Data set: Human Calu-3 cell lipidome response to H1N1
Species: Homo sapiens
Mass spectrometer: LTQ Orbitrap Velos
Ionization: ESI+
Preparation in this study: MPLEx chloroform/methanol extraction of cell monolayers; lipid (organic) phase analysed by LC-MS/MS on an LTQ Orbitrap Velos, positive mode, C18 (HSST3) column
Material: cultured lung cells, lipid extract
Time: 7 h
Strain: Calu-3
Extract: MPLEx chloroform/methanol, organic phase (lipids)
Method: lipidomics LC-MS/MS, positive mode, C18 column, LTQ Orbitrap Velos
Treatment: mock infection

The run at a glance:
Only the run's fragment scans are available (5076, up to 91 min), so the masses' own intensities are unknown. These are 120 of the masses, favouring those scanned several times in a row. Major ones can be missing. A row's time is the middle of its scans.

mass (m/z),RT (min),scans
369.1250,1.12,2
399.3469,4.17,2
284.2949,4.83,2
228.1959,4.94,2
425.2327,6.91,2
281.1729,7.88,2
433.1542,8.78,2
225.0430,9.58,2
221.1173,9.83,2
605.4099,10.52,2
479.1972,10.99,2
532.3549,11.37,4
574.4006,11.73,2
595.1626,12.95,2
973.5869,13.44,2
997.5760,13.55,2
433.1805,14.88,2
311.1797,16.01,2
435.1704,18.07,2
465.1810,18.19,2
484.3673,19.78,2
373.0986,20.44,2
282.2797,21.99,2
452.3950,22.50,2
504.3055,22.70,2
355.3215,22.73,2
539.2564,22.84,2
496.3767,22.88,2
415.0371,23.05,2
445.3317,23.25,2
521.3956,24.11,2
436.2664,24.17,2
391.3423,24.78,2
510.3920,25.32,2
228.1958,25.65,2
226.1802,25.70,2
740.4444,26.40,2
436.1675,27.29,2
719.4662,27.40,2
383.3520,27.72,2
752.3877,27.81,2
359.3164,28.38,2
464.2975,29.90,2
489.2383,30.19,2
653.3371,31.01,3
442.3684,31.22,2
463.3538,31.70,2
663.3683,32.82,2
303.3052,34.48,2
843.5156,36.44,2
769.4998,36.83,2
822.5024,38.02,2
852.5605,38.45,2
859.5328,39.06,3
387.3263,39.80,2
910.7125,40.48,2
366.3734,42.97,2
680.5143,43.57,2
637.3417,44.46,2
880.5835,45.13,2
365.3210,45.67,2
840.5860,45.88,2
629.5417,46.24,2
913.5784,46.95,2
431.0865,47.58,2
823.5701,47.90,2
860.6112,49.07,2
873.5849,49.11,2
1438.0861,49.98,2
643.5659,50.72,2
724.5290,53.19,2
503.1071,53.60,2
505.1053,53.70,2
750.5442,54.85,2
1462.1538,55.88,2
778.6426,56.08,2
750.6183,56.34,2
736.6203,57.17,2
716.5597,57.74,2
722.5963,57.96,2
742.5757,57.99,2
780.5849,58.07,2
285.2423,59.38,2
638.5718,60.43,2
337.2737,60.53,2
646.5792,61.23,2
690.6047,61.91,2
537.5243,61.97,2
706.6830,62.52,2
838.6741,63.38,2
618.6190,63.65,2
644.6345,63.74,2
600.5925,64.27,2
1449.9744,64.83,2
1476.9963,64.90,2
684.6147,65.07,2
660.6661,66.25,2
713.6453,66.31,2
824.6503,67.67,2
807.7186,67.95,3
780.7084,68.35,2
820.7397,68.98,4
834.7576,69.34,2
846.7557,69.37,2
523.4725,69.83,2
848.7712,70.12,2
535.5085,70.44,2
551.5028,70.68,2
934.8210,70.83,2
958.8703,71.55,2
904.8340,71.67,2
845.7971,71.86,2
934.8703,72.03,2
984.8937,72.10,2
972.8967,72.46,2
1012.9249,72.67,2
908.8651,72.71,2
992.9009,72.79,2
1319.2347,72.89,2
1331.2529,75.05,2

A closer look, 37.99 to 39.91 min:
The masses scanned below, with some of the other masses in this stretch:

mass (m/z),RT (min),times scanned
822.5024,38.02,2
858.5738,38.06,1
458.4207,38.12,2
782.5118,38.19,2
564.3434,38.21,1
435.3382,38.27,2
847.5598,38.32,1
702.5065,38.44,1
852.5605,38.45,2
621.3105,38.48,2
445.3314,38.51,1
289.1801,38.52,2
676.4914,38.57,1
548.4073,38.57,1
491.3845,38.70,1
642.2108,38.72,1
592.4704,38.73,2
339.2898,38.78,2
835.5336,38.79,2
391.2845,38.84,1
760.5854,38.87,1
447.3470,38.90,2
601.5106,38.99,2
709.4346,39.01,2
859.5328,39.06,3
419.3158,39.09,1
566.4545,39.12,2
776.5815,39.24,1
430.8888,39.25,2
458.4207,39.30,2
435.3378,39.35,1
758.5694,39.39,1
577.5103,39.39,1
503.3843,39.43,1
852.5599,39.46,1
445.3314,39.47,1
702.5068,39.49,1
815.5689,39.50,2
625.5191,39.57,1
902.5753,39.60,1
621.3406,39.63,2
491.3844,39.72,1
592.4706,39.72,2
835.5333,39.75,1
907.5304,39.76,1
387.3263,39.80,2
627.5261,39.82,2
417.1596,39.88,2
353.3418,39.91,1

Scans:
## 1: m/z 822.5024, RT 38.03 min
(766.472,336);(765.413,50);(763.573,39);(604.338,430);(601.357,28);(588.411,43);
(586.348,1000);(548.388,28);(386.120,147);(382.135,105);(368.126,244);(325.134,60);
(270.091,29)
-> Likely formula C48H69N3O7 ([M+Na]+, ion C48H69N3NaO7+). This scan alone may not settle the call.
Annotated peaks:
386.120 C18H21NNaO7+
382.135 C27H16N3+
368.126 C22H19NNaO3+
325.134 C22H17N2O+
Chance of each structure for C48H69N3O7 [M+Na]+:
CC(C)(C)c1cc(Cn2c(=O)n(Cc3cc(C(C)(C)C)c(O)c(C(C)(C)C)c3)c(=O)n(Cc3cc(C(C)(C)C)c(O)c(C(C)(C)CO)c3)c2=O)cc(C(C)(C)C)c1O (in silico) (0.05)
CC(C)(C)c1cc(Cn2c(=O)n(Cc3cc(C(C)(C)C)c(O)c(C(C)(C)C)c3)c(=O)n(C(O)c3cc(C(C)(C)C)c(O)c(C(C)(C)C)c3)c2=O)cc(C(C)(C)C)c1O (in silico) (0.03)
CC(C)(C)c1cc(Cn2c(=O)n(Cc3cc(C(C)(C)C)c(O)c(C(C)(C)C)c3)c(=O)n(Cc3cc(C(C)(C)C)c(O)c(C(C)(C)C)c3O)c2=O)cc(C(C)(C)C)c1O (in silico) (0.03)
something else (0.89)

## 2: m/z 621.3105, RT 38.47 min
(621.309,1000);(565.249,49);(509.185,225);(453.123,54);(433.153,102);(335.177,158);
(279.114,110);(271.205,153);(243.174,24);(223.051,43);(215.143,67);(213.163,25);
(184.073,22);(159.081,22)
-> Likely formula C33H50O7P2 ([M+H]+, ion C33H51O7P2+). Likely class: Benzene and substituted derivatives.
Annotated peaks:
621.309 C33H51O7P2+ precursor
565.249 C29H43O7P2+ (loss of C4H8)
509.185 C25H35O7P2+
453.123 C21H27O7P2+
433.153 C19H31O7P2+
335.177 C19H28O3P+
279.114 C15H20O3P+
271.205 C19H27O+
243.174 C17H23O+
223.051 C11H12O3P+
215.143 C15H19O+
213.163 C16H21+
159.081 C11H11O+

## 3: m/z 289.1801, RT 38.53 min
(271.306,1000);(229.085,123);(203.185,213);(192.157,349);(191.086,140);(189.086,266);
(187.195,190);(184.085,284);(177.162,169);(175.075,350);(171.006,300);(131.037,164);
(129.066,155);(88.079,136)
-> Ion formula probably C18H25O3+.

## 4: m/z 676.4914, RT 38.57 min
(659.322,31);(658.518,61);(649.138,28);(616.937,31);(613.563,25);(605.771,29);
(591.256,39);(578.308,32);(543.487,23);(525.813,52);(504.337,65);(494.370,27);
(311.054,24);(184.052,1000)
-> Tentatively the lipid PC 28:1 (C36H70NO8P, [M+H]+).

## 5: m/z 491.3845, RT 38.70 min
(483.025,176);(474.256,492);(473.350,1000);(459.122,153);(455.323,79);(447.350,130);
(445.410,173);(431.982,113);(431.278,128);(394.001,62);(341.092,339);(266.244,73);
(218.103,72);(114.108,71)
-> Ion formula probably C29H51N2O4+. This scan alone may not settle the call.

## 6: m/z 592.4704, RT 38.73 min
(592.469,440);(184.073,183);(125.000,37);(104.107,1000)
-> [M+H]+ of LPC O-24:1, C32H66NO6P.
Annotated peaks:
592.469 C32H67NO6P+ precursor
184.073 C5H15NO4P+
104.107 C5H14NO+

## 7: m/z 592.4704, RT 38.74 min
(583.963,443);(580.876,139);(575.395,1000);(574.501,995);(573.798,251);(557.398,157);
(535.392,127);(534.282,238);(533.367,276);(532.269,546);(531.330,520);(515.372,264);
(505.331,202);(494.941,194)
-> Composition C32H67NO6P+; not identified further. This scan alone may not settle the call.

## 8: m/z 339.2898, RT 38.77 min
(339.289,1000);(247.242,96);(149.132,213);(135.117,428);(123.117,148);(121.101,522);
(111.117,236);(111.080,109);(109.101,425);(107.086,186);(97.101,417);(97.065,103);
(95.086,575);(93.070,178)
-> Composition C21H39O3+; not identified further.
Annotated peaks:
339.289 C21H39O3+ precursor
247.242 C18H31+ (loss of C3H8O3)
149.132 C11H17+
135.117 C10H15+
123.117 C9H15+
121.101 C9H13+
111.117 C8H15+
111.080 C7H11O+
109.101 C8H13+
107.086 C8H11+
97.101 C7H13+
97.065 C6H9O+
95.086 C7H11+
93.070 C7H9+

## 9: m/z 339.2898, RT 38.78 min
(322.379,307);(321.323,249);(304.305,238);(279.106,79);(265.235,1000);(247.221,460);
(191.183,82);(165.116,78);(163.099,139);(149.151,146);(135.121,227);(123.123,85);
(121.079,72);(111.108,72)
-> Composition C21H39O3+; not identified further. This scan alone may not settle the call. Some main peaks are unassigned, so the spectrum may be mixed.

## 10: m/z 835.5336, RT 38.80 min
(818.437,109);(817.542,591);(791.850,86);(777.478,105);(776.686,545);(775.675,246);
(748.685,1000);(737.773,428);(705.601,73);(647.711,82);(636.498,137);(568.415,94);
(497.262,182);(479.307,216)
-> Ion formula probably C43H80O13P+. This ion alone may not settle the call. Some main peaks are unassigned, so the spectrum may be mixed.

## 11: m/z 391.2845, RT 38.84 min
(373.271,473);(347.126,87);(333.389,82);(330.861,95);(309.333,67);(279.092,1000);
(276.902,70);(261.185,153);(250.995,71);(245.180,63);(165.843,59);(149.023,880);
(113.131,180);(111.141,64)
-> Likely formula C24H38O4 ([M+H]+, ion C24H39O4+).

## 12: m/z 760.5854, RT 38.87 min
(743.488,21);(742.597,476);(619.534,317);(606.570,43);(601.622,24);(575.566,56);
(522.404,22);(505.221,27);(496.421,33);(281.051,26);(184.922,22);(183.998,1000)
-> Composition C42H83NO8P+; not identified further. This scan alone may not settle the call. Some main peaks are unassigned, so the spectrum may be mixed.

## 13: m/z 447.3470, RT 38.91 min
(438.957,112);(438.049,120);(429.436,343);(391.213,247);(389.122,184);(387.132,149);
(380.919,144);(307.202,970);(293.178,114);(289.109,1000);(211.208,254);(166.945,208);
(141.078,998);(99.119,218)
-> Ion formula probably C28H47O4+. Some main peaks are unassigned, so the spectrum may be mixed.

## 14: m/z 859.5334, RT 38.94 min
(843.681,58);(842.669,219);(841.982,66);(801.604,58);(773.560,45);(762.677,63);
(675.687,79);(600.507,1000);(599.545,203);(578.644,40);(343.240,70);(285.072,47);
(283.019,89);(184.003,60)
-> Ion formula probably C45H80O13P+. This scan alone may not settle the call.

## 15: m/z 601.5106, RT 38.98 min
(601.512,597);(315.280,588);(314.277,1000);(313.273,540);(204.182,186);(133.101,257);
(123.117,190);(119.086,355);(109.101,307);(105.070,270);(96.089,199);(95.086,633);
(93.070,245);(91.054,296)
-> Fragments with one fitting formula: 133.101 C10H13+, 123.117 C9H15+, 119.086 C9H11+, 109.101 C8H13+, 105.070 C8H9+, 95.086 C7H11+, 93.070 C7H9+, 91.054 C7H7+. Commonly read as 91.054 (benzyl or tropylium), though other structures fit.

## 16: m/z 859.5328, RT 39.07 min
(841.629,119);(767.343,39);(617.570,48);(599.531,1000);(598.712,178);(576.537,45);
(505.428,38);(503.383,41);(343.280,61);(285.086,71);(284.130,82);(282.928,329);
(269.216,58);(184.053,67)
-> Ion formula probably C45H80O13P+. This scan alone may not settle the call.

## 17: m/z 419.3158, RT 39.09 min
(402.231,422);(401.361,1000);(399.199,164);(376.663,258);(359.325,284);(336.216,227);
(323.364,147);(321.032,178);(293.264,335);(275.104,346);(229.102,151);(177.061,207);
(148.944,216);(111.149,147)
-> Ion formula probably C26H43O4+.

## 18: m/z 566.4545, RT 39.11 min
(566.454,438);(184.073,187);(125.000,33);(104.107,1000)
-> Composition C30H65NO6P+; not identified further. Likely class: Glycerophospholipids.
Annotated peaks:
566.454 C30H65NO6P+ precursor
184.073 C5H15NO4P+
104.107 C5H14NO+

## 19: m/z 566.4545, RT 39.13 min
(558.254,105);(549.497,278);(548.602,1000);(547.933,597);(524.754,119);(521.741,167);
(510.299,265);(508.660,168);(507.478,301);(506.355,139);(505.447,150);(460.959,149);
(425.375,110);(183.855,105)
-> Composition C30H65NO6P+; not identified further. This scan alone may not settle the call.

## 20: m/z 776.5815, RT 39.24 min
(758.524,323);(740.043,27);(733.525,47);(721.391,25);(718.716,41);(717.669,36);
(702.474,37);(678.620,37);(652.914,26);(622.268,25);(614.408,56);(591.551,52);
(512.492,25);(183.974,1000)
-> Ion formula probably C42H83NO9P+. This scan alone may not settle the call. Some main peaks are unassigned, so the spectrum may be mixed.

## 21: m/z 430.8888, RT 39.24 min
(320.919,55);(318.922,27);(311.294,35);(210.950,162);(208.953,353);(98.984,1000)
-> Likely inorganic or metal-containing ion.

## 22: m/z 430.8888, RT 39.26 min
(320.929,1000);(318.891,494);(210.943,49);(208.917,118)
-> Likely inorganic or metal-containing ion.

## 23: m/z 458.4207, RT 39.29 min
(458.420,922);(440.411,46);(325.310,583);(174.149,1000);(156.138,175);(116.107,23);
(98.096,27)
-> Likely formula C27H55NO4 ([M+H]+, ion C27H56NO4+). Likely class: Fatty Acyls.
Annotated peaks:
458.420 C27H56NO4+ precursor
440.411 C27H54NO3+ (loss of H2O)
325.310 C21H41O2+
174.149 C9H20NO2+
156.138 C9H18NO+
Chance of each structure for C27H55NO4 [M+H]+:
CCCCCCCCCCCCCCCCCC(=O)OC(C)CN(CC(C)O)CC(C)O (in silico) (0.10)
something else (0.90)

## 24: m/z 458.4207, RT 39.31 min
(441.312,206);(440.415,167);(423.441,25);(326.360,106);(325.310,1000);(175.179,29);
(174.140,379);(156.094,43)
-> Composition C27H56NO4+; not identified further. This scan alone may not settle the call.
Annotated peaks:
325.310 C21H41O2+
174.140 C13H18+•

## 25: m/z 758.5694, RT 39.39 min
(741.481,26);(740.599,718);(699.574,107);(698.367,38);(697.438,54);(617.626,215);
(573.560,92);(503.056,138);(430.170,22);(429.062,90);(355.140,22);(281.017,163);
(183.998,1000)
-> Ion formula probably C42H81NO8P+. This scan alone may not settle the call. Some main peaks are unassigned, so the spectrum may be mixed.

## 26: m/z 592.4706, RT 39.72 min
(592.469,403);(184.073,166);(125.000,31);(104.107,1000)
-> [M+H]+ of LPC O-24:1, C32H66NO6P.
Annotated peaks:
592.469 C32H67NO6P+ precursor
184.073 C5H15NO4P+
104.107 C5H14NO+

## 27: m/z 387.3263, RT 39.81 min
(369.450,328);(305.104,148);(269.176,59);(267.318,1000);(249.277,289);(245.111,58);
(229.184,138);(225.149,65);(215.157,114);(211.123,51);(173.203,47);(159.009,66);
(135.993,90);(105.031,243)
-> Composition C26H43O2+; not identified further. This scan alone may not settle the call. Some main peaks are unassigned, so the spectrum may be mixed.

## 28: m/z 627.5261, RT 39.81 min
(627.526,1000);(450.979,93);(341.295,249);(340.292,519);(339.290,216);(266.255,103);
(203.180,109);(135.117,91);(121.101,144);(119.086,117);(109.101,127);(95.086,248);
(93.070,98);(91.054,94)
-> Fragments with one fitting formula: 135.117 C10H15+, 121.101 C9H13+, 119.086 C9H11+, 109.101 C8H13+, 95.086 C7H11+, 93.070 C7H9+, 91.054 C7H7+. Commonly read as 91.054 (benzyl or tropylium), though other structures fit.

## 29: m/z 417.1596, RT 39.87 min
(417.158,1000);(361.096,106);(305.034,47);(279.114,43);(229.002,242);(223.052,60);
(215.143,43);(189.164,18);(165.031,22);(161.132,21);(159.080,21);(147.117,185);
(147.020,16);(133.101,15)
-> [M+H]+ of C19H30O6P2; a weak lead is CC(C)(C)c1ccc(OP2OCC3(COP(O)OC3)CO2)c(C(C)(C)C)c1 or something close to it.
Annotated peaks:
417.158 C19H31O6P2+ precursor
361.096 C15H23O6P2+ (loss of C4H8)
305.034 C11H15O6P2+
279.114 C15H20O3P+
229.002 C5H11O6P2+
223.052 C11H12O3P+
215.143 C15H19O+
189.164 C14H21+
161.132 C12H17+
159.080 C11H11O+
147.117 C11H15+
147.020 C5H8O3P+
133.101 C10H13+
Chance of each structure for C19H30O6P2 [M+H]+:
CC(C)(C)c1ccc(OP2OCC3(COP(O)OC3)CO2)c(C(C)(C)C)c1 (0.35)
something else (0.65)

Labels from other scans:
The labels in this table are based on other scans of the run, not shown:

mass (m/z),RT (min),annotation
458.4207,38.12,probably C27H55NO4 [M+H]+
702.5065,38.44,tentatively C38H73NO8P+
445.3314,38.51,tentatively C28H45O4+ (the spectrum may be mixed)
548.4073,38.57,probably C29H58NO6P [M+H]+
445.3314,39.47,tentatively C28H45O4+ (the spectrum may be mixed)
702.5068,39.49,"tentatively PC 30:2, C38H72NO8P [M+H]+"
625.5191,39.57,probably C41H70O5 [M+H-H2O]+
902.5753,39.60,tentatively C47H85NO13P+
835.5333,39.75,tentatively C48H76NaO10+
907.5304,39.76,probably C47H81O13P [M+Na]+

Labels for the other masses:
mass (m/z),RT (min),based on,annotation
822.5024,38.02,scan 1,probably C48H69N3O7 [M+Na]+
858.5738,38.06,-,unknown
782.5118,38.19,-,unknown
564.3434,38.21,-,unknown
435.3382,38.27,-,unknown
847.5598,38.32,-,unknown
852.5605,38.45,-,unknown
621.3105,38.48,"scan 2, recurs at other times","probably C33H50O7P2 [M+H]+ (perhaps background, or a peak's tail)"
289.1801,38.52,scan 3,tentatively C18H25O3+
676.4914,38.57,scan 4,"tentatively PC 28:1, C36H70NO8P [M+H]+"
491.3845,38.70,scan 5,tentatively C29H51N2O4+
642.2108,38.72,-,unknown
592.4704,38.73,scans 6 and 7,"LPC O-24:1, C32H66NO6P [M+H]+"
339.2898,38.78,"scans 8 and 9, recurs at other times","C21H39O3+ (perhaps background, or a peak's tail)"
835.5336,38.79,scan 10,tentatively C43H80O13P+ (the spectrum may be mixed)
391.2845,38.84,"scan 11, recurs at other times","probably C24H38O4 [M+H]+ (perhaps background, or a peak's tail)"
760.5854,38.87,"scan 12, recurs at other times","probably C42H83NO8P+ (the spectrum may be mixed) (perhaps background, or a peak's tail)"
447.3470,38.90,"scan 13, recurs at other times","tentatively C28H47O4+ (the spectrum may be mixed) (perhaps background, or a peak's tail)"
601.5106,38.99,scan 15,unknown
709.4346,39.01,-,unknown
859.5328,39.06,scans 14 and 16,tentatively C45H80O13P+
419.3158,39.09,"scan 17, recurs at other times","tentatively C26H43O4+ (perhaps background, or a peak's tail)"
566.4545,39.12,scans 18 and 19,C30H65NO6P+
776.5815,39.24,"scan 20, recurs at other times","tentatively C42H83NO9P+ (the spectrum may be mixed) (perhaps background, or a peak's tail)"
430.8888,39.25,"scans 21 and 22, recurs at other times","probably an inorganic or metal-containing ion (perhaps background, or a peak's tail)"
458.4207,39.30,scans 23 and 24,probably C27H55NO4 [M+H]+
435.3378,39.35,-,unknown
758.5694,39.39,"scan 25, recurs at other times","tentatively C42H81NO8P+ (the spectrum may be mixed) (perhaps background, or a peak's tail)"
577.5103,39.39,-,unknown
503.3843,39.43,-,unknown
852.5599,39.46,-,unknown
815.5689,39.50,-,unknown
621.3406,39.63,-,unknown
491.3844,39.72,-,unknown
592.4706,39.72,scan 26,"LPC O-24:1, C32H66NO6P [M+H]+"
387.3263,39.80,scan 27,probably C26H43O2+ (the spectrum may be mixed)
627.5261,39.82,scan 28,unknown
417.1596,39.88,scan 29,"tentatively CC(C)(C)c1ccc(OP2OCC3(COP(O)OC3)CO2)c(C(C)(C)C)c1 or an isomer, C19H30O6P2 [M+H]+, usually a lab contaminant"
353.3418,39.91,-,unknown